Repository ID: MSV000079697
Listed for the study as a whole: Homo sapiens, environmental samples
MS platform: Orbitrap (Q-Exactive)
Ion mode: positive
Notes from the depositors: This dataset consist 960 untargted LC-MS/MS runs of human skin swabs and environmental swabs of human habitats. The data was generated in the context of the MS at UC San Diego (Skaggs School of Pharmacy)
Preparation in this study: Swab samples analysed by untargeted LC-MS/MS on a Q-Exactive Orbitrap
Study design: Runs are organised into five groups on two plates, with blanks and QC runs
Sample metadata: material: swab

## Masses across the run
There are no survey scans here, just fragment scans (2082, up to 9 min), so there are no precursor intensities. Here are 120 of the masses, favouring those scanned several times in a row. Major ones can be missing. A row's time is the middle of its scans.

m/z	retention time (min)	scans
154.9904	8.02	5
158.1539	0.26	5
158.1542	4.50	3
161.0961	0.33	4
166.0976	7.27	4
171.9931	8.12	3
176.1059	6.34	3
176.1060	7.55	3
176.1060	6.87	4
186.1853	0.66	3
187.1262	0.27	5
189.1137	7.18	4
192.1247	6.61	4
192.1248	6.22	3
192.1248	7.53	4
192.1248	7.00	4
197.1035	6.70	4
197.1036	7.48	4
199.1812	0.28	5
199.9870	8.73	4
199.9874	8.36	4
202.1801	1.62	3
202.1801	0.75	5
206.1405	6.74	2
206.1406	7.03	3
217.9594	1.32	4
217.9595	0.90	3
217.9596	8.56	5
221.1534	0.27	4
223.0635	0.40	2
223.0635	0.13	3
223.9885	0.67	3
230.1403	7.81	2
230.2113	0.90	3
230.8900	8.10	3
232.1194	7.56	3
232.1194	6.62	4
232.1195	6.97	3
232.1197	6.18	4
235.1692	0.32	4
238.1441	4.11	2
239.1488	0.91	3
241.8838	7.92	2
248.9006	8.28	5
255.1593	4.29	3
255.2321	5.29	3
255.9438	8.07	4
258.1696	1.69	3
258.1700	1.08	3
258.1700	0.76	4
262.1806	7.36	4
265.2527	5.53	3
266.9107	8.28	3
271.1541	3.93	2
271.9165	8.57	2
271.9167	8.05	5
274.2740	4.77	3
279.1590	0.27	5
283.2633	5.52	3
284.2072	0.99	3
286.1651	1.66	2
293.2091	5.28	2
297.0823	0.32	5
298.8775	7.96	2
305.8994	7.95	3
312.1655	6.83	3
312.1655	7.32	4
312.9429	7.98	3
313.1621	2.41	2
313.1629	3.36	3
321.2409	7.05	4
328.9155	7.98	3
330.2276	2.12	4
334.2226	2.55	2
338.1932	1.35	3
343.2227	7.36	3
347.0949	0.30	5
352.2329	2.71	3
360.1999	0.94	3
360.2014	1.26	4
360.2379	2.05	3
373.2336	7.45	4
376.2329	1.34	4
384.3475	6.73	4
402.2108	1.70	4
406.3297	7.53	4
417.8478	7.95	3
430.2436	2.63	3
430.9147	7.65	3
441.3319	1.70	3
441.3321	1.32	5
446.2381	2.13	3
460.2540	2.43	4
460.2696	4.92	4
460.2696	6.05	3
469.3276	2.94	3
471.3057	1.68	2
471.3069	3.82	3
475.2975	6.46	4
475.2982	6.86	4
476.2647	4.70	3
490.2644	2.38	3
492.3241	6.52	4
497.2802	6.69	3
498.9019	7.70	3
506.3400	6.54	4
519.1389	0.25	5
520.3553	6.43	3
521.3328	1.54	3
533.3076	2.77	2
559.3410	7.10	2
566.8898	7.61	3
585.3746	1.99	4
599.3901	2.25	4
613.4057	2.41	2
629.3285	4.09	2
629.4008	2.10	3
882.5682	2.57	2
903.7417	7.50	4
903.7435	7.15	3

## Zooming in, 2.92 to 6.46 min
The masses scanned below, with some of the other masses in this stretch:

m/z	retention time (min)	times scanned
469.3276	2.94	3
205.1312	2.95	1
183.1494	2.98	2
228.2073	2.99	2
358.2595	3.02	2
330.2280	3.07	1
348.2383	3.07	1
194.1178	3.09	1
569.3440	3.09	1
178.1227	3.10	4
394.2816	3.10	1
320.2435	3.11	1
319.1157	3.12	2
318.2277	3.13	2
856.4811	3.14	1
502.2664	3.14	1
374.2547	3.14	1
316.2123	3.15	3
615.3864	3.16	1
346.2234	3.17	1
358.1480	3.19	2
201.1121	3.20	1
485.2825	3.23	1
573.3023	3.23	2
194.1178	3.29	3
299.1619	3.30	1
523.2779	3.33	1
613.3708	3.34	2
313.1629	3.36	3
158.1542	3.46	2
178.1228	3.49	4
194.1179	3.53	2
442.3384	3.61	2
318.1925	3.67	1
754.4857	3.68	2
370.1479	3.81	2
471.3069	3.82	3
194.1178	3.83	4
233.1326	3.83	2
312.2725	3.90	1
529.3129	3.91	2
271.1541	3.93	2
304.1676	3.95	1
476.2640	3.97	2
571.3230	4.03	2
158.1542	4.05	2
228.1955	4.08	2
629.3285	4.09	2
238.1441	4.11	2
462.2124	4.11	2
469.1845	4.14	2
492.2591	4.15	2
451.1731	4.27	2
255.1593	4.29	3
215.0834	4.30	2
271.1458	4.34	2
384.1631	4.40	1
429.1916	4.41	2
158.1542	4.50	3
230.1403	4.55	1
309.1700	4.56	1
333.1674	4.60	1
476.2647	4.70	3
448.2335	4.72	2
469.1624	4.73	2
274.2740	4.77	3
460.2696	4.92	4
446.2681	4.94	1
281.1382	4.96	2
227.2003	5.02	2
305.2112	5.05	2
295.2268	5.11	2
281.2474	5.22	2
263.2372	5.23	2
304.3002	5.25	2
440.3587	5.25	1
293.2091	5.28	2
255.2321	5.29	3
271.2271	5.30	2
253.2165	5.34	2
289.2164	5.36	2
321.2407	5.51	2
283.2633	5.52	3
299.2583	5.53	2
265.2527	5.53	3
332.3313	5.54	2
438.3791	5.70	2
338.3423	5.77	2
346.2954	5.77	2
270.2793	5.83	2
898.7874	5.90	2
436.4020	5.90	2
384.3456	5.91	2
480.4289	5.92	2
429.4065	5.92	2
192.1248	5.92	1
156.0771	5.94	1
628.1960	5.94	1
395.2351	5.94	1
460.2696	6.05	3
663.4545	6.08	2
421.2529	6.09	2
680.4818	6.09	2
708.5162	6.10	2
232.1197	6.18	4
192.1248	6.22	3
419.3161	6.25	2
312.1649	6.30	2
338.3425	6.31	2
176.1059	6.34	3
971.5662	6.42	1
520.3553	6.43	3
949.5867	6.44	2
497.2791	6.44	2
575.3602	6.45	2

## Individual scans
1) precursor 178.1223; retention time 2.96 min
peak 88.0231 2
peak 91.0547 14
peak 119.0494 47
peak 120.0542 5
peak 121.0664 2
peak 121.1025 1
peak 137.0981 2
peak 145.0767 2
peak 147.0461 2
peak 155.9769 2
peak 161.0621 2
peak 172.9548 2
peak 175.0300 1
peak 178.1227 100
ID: Ion formula C11H16NO+; adduct and structure open.
Peaks:
178.1227: C11H16NO+ (precursor)
119.0494: C8H7O+ (loss of C3H9N)
91.0547: C7H7+ (loss of C4H9NO)

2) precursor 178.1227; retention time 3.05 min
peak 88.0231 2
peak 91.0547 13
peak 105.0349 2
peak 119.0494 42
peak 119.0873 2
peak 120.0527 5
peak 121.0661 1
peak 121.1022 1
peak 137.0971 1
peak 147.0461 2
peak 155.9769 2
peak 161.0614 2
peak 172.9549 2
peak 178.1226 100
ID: Ion formula C11H16NO+; adduct and structure open.
Peaks:
178.1226: C11H16NO+ (precursor)
119.0494: C8H7O+ (loss of C3H9N)
91.0547: C7H7+ (loss of C4H9NO)

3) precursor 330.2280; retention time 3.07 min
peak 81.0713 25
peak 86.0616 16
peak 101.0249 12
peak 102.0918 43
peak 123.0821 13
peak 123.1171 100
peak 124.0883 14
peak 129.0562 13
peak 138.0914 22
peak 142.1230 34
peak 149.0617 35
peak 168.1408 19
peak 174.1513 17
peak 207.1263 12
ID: Tentative composition C17H32NO5+. This scan alone may not settle the call.
Peaks:
142.1230: C8H16NO+
138.0914: C8H12NO+
102.0918: C5H12NO+

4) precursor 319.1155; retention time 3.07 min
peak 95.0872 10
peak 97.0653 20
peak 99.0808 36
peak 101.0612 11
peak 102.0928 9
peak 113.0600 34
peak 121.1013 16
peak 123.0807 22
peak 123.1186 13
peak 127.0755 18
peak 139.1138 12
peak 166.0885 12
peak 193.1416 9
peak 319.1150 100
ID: Tentative composition C15H20NaO6+. Another ion of the same compound would help confirm this.
Peaks:
319.1150: C15H20NaO6+ (precursor)
127.0755: C7H11O2+
123.0807: C8H11O+
121.1013: C9H13+
113.0600: C6H9O2+
99.0808: C6H11O+
97.0653: C6H9O+

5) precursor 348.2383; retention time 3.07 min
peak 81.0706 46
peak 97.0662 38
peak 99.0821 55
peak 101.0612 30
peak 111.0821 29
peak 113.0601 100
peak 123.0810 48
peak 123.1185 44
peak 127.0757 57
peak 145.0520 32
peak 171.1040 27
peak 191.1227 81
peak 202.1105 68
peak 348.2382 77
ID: Tentative composition C17H34NO6+. Another ion of the same compound would help confirm this.

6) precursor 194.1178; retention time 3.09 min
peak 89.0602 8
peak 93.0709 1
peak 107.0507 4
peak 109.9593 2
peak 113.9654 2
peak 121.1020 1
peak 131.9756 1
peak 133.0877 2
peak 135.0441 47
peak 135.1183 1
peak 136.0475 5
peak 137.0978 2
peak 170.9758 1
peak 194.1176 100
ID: Ion formula C11H16NO2+; adduct and structure open.
Peaks:
194.1176: C11H16NO2+ (precursor)
135.0441: C8H7O2+ (loss of C3H9N)

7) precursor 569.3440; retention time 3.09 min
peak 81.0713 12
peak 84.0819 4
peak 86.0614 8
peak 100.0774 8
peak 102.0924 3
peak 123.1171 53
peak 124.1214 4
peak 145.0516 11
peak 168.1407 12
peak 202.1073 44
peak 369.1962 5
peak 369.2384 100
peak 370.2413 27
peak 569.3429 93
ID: By mass alone: 145.0516 C7H5N4+.

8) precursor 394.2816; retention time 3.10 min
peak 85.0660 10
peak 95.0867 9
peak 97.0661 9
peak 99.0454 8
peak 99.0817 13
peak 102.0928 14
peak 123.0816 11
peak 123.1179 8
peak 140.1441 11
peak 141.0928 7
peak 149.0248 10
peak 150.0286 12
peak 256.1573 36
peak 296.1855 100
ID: By mass alone: 140.1441 C9H18N+.

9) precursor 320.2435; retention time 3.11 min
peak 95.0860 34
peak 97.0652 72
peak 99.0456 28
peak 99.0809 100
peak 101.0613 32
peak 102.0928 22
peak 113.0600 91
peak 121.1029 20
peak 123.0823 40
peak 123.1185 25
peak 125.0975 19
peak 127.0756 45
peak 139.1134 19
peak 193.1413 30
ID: C16H34NO5+; most likely C16H30O5 as [M+NH4]+. No structure assigned. This scan alone may not settle the call.
Peaks:
127.0756: C7H11O2+
125.0975: C8H13O+
113.0600: C6H9O2+
99.0809: C6H11O+
97.0652: C6H9O+
95.0860: C7H11+

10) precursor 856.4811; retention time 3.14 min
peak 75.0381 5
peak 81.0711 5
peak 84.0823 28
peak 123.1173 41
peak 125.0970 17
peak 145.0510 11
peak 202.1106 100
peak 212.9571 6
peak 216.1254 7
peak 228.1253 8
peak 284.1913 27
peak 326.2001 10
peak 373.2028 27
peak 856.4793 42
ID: By mass alone: 125.0970 C8H13O+.

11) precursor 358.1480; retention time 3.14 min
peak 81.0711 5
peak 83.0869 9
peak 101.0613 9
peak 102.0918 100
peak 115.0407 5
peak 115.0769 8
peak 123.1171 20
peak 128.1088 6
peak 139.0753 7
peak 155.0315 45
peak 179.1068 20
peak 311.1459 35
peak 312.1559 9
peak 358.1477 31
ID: By mass alone: 102.0918 C5H12NO+.

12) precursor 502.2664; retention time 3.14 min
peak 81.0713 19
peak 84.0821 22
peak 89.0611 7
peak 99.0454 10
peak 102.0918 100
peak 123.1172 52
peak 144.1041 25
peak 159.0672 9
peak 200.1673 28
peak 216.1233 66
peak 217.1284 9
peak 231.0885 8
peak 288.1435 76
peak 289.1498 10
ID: By mass alone: 159.0672 C8H7N4+, 102.0918 C5H12NO+.

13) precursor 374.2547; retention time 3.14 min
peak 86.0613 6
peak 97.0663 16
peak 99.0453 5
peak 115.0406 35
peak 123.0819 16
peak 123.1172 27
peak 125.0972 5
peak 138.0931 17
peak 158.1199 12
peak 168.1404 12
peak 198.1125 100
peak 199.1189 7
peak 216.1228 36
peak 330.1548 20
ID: Tentative composition C19H36NO6+. This scan alone may not settle the call.

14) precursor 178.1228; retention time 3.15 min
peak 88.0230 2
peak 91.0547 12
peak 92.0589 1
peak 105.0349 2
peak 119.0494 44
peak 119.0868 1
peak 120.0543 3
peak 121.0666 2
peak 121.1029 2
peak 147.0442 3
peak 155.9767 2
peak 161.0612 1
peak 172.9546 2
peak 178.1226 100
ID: Ion formula C11H16NO+; adduct and structure open.
Peaks:
178.1226: C11H16NO+ (precursor)
119.0494: C8H7O+ (loss of C3H9N)
105.0349: C7H5O+ (loss of C4H11N)
91.0547: C7H7+ (loss of C4H9NO)

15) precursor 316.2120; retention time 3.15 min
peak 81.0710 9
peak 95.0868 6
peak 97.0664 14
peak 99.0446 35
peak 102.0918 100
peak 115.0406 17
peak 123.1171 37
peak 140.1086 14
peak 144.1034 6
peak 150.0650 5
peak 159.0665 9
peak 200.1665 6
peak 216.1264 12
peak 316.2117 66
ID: Tentative composition C16H30NO5+.
Peaks:
316.2117: C16H30NO5+ (precursor)
159.0665: C7H11O4+
99.0446: C5H7O2+
95.0868: C7H11+
81.0710: C6H9+

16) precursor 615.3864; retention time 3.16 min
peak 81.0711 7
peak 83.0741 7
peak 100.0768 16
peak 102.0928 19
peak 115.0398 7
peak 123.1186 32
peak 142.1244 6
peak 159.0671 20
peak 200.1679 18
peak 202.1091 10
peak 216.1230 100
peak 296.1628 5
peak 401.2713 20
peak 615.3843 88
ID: By mass alone: 159.0671 C8H7N4+, 115.0398 C5H7O3+.

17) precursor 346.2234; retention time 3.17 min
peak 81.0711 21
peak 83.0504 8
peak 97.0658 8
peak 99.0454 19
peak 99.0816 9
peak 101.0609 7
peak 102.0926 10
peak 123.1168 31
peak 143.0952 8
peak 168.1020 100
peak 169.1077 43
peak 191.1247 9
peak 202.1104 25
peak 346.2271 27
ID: Ion formula C17H32NO6+; adduct and structure open. This scan alone may not settle the call.
Peaks:
346.2271: C17H32NO6+ (precursor)
168.1020: C9H14NO2+
101.0609: C5H9O2+
99.0816: C6H11O+
99.0454: C5H7O2+
97.0658: C6H9O+
83.0504: C5H7O+
81.0711: C6H9+

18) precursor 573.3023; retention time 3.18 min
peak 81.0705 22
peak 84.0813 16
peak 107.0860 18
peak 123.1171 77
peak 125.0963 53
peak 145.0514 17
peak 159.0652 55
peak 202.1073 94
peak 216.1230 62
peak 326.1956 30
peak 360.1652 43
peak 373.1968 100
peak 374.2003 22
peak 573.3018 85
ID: By mass alone: 145.0514 C7H5N4+, 125.0963 C8H13O+, 107.0860 C8H11+, 84.0813 C5H10N+, 81.0705 C6H9+.

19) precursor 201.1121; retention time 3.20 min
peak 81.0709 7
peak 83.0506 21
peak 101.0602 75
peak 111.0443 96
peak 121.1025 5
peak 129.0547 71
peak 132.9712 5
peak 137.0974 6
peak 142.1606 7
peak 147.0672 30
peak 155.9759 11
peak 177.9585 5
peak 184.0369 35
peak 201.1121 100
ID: Ion formula C10H17O4+; adduct and structure open. This scan alone may not settle the call.
Peaks:
201.1121: C10H17O4+ (precursor)
137.0974: C9H13O+ (loss of CH2O2 + H2O)
129.0547: C6H9O3+ (loss of C4H8O)
121.1025: C9H13+ (loss of CH4O4)
111.0443: C6H7O2+ (loss of C4H10O2)
101.0602: C5H9O2+
81.0709: C6H9+

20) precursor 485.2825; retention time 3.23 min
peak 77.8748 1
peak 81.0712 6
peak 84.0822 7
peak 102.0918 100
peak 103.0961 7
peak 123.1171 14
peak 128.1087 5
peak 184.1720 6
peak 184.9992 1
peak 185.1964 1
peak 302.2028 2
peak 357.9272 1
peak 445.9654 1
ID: By mass alone: 102.0918 C5H12NO+.

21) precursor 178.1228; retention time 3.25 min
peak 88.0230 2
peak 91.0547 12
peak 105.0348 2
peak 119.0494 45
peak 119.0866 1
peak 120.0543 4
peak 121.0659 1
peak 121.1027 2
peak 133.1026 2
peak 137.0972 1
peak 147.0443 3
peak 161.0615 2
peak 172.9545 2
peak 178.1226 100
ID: Ion formula C11H16NO+; adduct and structure open.
Peaks:
178.1226: C11H16NO+ (precursor)
119.0494: C8H7O+ (loss of C3H9N)
91.0547: C7H7+ (loss of C4H9NO)

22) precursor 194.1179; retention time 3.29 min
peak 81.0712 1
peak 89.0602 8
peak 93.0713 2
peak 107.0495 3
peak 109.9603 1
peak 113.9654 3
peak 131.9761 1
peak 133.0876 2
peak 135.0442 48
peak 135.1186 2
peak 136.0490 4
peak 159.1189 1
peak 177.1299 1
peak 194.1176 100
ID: Ion formula C11H16NO2+; adduct and structure open.
Peaks:
194.1176: C11H16NO2+ (precursor)
135.0442: C8H7O2+ (loss of C3H9N)
107.0495: C7H7O+ (loss of C4H9NO)

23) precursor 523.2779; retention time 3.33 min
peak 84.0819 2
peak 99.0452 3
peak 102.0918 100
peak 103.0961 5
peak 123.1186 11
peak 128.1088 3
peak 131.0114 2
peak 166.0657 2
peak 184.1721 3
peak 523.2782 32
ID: By mass alone: 102.0918 C5H12NO+. Candidate ion formulas, none certain: C28H40N2NaO6+ 0.08.

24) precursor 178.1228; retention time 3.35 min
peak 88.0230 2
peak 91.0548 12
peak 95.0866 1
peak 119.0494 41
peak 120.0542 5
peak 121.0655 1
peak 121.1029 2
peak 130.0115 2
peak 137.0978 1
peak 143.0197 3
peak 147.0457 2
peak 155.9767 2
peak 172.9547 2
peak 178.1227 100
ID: Ion formula C11H16NO+; adduct and structure open.
Peaks:
178.1227: C11H16NO+ (precursor)
119.0494: C8H7O+ (loss of C3H9N)
91.0548: C7H7+ (loss of C4H9NO)

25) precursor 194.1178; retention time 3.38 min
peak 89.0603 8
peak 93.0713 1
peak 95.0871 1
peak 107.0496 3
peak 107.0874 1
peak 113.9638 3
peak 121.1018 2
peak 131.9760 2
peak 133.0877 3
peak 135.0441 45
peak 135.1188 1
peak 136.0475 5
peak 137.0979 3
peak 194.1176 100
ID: Ion formula C11H16NO2+; adduct and structure open.
Peaks:
194.1176: C11H16NO2+ (precursor)
135.0441: C8H7O2+ (loss of C3H9N)
121.1018: C9H13+ (loss of C2H3NO2)
107.0496: C7H7O+ (loss of C4H9NO)

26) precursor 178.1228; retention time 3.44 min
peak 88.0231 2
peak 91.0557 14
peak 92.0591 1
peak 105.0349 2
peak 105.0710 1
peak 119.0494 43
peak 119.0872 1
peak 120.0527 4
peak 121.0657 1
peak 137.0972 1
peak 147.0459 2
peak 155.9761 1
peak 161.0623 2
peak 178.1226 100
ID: Ion formula C11H16NO+; adduct and structure open.
Peaks:
178.1226: C11H16NO+ (precursor)
119.0494: C8H7O+ (loss of C3H9N)

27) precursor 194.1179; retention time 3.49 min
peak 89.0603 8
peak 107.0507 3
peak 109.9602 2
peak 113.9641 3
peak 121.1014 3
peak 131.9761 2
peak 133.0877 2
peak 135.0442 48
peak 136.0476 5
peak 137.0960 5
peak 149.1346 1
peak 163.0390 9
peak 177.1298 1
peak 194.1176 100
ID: Ion formula C11H16NO2+; adduct and structure open.
Peaks:
194.1176: C11H16NO2+ (precursor)
137.0960: C9H13O+ (loss of C2H3NO)
135.0442: C8H7O2+ (loss of C3H9N)
121.1014: C9H13+ (loss of C2H3NO2)

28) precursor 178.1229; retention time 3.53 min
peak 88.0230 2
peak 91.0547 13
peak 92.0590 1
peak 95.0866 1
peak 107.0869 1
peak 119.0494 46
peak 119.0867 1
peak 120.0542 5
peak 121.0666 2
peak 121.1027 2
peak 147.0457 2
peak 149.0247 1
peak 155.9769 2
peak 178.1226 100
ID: Ion formula C11H16NO+; adduct and structure open.
Peaks:
178.1226: C11H16NO+ (precursor)
119.0494: C8H7O+ (loss of C3H9N)
91.0547: C7H7+ (loss of C4H9NO)

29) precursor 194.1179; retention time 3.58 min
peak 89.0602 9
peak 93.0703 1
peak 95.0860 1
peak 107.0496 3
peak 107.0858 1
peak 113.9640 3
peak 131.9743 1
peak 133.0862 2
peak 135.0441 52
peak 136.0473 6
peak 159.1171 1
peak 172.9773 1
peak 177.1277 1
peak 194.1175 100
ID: Ion formula C11H16NO2+; adduct and structure open.
Peaks:
194.1175: C11H16NO2+ (precursor)
135.0441: C8H7O2+ (loss of C3H9N)
107.0496: C7H7O+ (loss of C4H9NO)

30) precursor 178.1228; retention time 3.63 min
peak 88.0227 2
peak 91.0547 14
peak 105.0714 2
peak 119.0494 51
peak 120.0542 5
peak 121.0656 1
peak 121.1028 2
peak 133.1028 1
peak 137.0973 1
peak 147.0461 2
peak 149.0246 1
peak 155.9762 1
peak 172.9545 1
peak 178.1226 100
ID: Ion formula C11H16NO+; adduct and structure open.
Peaks:
178.1226: C11H16NO+ (precursor)
119.0494: C8H7O+ (loss of C3H9N)
91.0547: C7H7+ (loss of C4H9NO)

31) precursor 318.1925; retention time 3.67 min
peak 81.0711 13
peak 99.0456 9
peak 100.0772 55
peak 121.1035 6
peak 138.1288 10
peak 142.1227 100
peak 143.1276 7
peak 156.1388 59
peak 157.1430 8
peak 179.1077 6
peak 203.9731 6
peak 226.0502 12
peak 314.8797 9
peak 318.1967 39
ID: By mass alone: 156.1388 C9H18NO+, 138.1288 C9H16N+.

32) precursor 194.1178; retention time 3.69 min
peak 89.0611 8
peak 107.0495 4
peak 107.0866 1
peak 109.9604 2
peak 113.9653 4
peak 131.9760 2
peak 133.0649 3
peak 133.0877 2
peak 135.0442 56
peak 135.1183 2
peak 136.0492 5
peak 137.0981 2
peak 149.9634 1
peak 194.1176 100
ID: Ion formula C11H16NO2+; adduct and structure open.
Peaks:
194.1176: C11H16NO2+ (precursor)
135.0442: C8H7O2+ (loss of C3H9N)
133.0649: C9H9O+ (loss of C2H7NO)
107.0495: C7H7O+ (loss of C4H9NO)

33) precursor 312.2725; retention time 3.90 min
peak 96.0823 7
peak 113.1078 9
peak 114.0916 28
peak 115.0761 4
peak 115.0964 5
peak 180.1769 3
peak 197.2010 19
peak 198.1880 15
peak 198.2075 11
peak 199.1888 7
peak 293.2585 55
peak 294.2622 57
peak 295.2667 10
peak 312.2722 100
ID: Losses from the precursor: H2O to 294.2622.

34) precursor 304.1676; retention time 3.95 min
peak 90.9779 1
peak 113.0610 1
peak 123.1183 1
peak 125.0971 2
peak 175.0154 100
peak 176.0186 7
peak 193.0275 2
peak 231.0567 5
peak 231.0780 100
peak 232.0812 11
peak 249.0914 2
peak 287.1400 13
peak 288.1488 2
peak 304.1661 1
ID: C14H27NO4P+; most likely C14H23O4P as [M+NH4]+. No structure assigned.

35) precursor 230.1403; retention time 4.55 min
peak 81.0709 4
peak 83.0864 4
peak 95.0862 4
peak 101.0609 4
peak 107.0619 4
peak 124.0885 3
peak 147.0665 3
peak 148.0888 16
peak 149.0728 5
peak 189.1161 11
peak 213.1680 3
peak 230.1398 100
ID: Ion formula C12H16N5+; adduct and structure open. This scan alone may not settle the call.

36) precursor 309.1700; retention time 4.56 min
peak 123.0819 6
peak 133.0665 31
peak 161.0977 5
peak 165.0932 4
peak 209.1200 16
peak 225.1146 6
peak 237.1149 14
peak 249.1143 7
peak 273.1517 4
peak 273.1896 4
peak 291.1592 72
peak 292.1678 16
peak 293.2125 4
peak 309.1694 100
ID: Tentative composition C17H25O5+. The call may need more than this one scan.

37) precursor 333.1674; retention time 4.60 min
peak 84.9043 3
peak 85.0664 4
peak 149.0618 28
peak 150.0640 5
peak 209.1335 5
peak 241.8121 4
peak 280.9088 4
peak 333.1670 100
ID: Tentative composition C17H26NaO5+. Another ion of the same compound would help confirm this.

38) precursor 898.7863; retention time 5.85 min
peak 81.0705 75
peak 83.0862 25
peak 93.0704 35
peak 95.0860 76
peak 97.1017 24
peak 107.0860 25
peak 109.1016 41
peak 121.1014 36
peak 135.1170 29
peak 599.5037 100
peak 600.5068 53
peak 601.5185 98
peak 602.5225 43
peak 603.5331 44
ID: [M+NH4]+ of TG 54:5, C57H100O6 (rule-based lipid annotation).
Peaks:
599.5037: C39H67O4+
135.1170: C10H15+
121.1014: C9H13+
109.1016: C8H13+
107.0860: C8H11+
97.1017: C7H13+
95.0860: C7H11+
93.0704: C7H9+
83.0862: C6H11+
81.0705: C6H9+

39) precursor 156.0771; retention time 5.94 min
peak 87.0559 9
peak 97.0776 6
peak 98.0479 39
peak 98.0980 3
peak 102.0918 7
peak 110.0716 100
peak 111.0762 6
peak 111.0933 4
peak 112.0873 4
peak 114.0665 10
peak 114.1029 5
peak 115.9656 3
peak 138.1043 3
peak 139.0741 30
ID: Likely histidine, NC(Cc1c[nH]cn1)C(=O)O (C6H9N3O2, [M+H]+).
Peaks:
139.0741: C6H9N3O+•
114.0665: C4H8N3O+ (loss of C2H2O)
110.0716: C5H8N3+ histidine immonium
87.0559: C3H7N2O+ (loss of C3H3NO)
Possible structures for C6H9N3O2 [M+H]+ (probability):
0.73 histidine, NC(Cc1c[nH]cn1)C(=O)O
0.27 other

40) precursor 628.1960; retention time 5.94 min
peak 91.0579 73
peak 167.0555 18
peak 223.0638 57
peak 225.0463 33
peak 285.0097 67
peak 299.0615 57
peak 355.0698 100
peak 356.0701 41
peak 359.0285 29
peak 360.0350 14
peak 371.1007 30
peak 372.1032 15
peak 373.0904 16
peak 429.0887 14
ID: Likely siloxane background ion.

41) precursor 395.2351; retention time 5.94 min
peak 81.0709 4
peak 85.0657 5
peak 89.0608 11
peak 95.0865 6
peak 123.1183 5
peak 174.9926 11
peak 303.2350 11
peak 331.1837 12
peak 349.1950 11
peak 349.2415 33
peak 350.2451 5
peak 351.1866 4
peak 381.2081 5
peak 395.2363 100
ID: Losses from the precursor: C2H6O to 349.1950. By mass alone: 95.0865 C7H11+.

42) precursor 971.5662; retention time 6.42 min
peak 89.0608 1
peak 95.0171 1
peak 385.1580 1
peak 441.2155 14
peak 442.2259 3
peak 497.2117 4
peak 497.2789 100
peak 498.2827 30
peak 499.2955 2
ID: C56H86NaO8P2+; most likely C28H43O4P as [2M+Na]+. No structure assigned. Another ion of the same compound would help confirm this.
Peaks:
497.2789: C21H48NaO7P2+
441.2155: C17H40NaO7P2+

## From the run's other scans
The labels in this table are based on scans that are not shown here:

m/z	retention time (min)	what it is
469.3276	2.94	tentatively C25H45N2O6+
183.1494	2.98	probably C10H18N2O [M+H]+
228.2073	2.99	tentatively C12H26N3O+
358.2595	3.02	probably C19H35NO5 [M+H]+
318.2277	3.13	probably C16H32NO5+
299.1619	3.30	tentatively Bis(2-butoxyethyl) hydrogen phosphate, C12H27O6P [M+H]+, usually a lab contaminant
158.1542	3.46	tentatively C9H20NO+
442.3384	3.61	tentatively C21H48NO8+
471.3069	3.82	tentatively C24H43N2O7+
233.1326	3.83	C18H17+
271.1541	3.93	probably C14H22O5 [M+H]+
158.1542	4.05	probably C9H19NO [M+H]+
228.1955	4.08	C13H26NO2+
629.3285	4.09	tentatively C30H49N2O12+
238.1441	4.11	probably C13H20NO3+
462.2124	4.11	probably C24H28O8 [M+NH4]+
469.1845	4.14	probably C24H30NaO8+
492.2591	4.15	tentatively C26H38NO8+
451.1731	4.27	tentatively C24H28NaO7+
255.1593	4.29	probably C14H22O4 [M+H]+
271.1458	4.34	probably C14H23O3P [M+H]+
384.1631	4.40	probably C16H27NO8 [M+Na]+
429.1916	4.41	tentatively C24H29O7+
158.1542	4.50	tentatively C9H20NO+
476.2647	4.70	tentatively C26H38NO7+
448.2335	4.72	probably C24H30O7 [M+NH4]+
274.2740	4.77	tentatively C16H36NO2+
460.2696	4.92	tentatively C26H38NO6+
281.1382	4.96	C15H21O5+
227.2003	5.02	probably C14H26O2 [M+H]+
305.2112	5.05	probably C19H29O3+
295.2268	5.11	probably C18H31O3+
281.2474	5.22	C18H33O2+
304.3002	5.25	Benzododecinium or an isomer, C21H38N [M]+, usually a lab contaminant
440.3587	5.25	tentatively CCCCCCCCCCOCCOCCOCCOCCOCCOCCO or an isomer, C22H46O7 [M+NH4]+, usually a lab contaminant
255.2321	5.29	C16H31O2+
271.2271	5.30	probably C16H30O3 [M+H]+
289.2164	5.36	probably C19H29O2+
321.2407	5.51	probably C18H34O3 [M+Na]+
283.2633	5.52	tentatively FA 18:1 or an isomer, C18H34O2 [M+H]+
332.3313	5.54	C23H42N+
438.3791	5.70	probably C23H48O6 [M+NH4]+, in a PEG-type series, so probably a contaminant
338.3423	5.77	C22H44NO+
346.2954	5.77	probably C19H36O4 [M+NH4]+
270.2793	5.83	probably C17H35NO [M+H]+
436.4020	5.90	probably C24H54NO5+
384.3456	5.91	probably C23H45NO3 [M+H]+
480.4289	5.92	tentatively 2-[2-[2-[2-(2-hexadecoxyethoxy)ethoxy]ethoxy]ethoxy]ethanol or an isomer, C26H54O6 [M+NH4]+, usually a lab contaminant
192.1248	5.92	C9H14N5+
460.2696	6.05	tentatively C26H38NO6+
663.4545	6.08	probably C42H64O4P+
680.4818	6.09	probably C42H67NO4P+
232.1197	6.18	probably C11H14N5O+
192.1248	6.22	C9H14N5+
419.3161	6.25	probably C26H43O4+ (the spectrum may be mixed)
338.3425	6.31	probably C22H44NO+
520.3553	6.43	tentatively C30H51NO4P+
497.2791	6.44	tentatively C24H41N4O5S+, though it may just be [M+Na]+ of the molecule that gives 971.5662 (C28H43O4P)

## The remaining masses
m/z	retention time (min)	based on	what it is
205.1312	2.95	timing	probably [M+Na]+ of the molecule that gives 183.1494 (C10H18N2O)
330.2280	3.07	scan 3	tentatively C17H32NO5+
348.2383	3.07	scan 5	tentatively C17H34NO6+
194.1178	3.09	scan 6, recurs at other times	C11H16NO2+ (perhaps background, or a peak's tail)
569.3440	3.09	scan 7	unlabelled
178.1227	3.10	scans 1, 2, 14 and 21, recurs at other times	C11H16NO+ (perhaps background, or a peak's tail)
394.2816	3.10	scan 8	unlabelled
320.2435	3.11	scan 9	probably C16H30O5 [M+NH4]+
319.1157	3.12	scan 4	tentatively C15H20NaO6+
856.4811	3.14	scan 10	unlabelled
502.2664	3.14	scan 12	unlabelled
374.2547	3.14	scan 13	tentatively C19H36NO6+
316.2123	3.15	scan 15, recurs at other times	tentatively C16H30NO5+ (perhaps background, or a peak's tail)
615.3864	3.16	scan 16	unlabelled
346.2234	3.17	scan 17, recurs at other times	probably C17H32NO6+ (perhaps background, or a peak's tail)
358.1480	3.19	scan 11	unlabelled
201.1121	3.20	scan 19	probably C10H17O4+
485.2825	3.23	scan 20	unlabelled
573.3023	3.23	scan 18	unlabelled
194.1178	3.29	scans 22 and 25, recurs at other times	C11H16NO2+ (perhaps background, or a peak's tail)
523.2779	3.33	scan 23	unlabelled
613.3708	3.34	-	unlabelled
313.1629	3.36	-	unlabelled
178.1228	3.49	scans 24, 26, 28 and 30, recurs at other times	C11H16NO+ (perhaps background, or a peak's tail)
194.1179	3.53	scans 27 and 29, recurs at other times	C11H16NO2+ (perhaps background, or a peak's tail)
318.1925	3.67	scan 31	unlabelled
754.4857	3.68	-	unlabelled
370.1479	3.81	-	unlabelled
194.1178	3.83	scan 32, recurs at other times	C11H16NO2+ (perhaps background, or a peak's tail)
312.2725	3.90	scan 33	unlabelled
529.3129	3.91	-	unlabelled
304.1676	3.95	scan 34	probably C14H23O4P [M+NH4]+
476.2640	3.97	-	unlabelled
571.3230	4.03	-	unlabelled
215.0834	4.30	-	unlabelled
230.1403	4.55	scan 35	probably C12H16N5+
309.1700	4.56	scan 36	tentatively C17H25O5+
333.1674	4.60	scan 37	tentatively C17H26NaO5+
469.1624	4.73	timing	probably [M+K]+ of the molecule that gives 448.2335 (C24H30O7)
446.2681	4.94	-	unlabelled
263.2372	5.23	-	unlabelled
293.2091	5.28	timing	probably [M+Na]+ of the molecule that gives 271.2271 (C16H30O3)
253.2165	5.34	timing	probably [M+H-H2O]+ of the molecule that gives 271.2271 (C16H30O3)
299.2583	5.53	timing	probably [M+H]+ of the molecule that gives 321.2407 (C18H34O3)
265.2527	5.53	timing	probably [M+H-H2O]+ of the molecule that gives 283.2633 (tentatively FA 18:1 or an isomer)
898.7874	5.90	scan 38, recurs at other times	TG 54:5, C57H100O6 [M+NH4]+ (perhaps background, or a peak's tail)
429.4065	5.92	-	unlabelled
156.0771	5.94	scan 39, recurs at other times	likely histidine, C6H9N3O2 [M+H]+ (perhaps background, or a peak's tail)
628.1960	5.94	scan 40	probably a siloxane background ion
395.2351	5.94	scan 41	unlabelled
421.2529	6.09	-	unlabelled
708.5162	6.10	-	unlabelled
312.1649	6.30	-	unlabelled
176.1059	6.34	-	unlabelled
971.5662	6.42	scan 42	probably C28H43O4P [2M+Na]+
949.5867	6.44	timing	probably [2M+H]+ of the molecule that gives 971.5662 (C28H43O4P)
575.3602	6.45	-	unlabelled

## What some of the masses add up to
- At 2.98 min, 2 masses probably come from one molecule, C10H18N2O: 183.1494 [M+H]+ and 205.1312 [M+Na]+.
- At 4.72 min, 2 masses probably come from one molecule, C24H30O7: 448.2335 [M+NH4]+ and 469.1624 [M+K]+.
- At 5.30 min, 3 masses probably come from one molecule, C16H30O3: 271.2271 [M+H]+, 293.2091 [M+Na]+ and 253.2165 [M+H-H2O]+.
- At 5.51 min, 2 masses probably come from one molecule, C18H34O3: 321.2407 [M+Na]+ and 299.2583 [M+H]+.
- At 5.52 min, 2 masses probably come from one molecule, tentatively FA 18:1 or an isomer (C18H34O2): 283.2633 [M+H]+ and 265.2527 [M+H-H2O]+.
- At 6.42 min, 2 masses probably come from one molecule, C28H43O4P: 971.5662 [2M+Na]+ and 949.5867 [2M+H]+.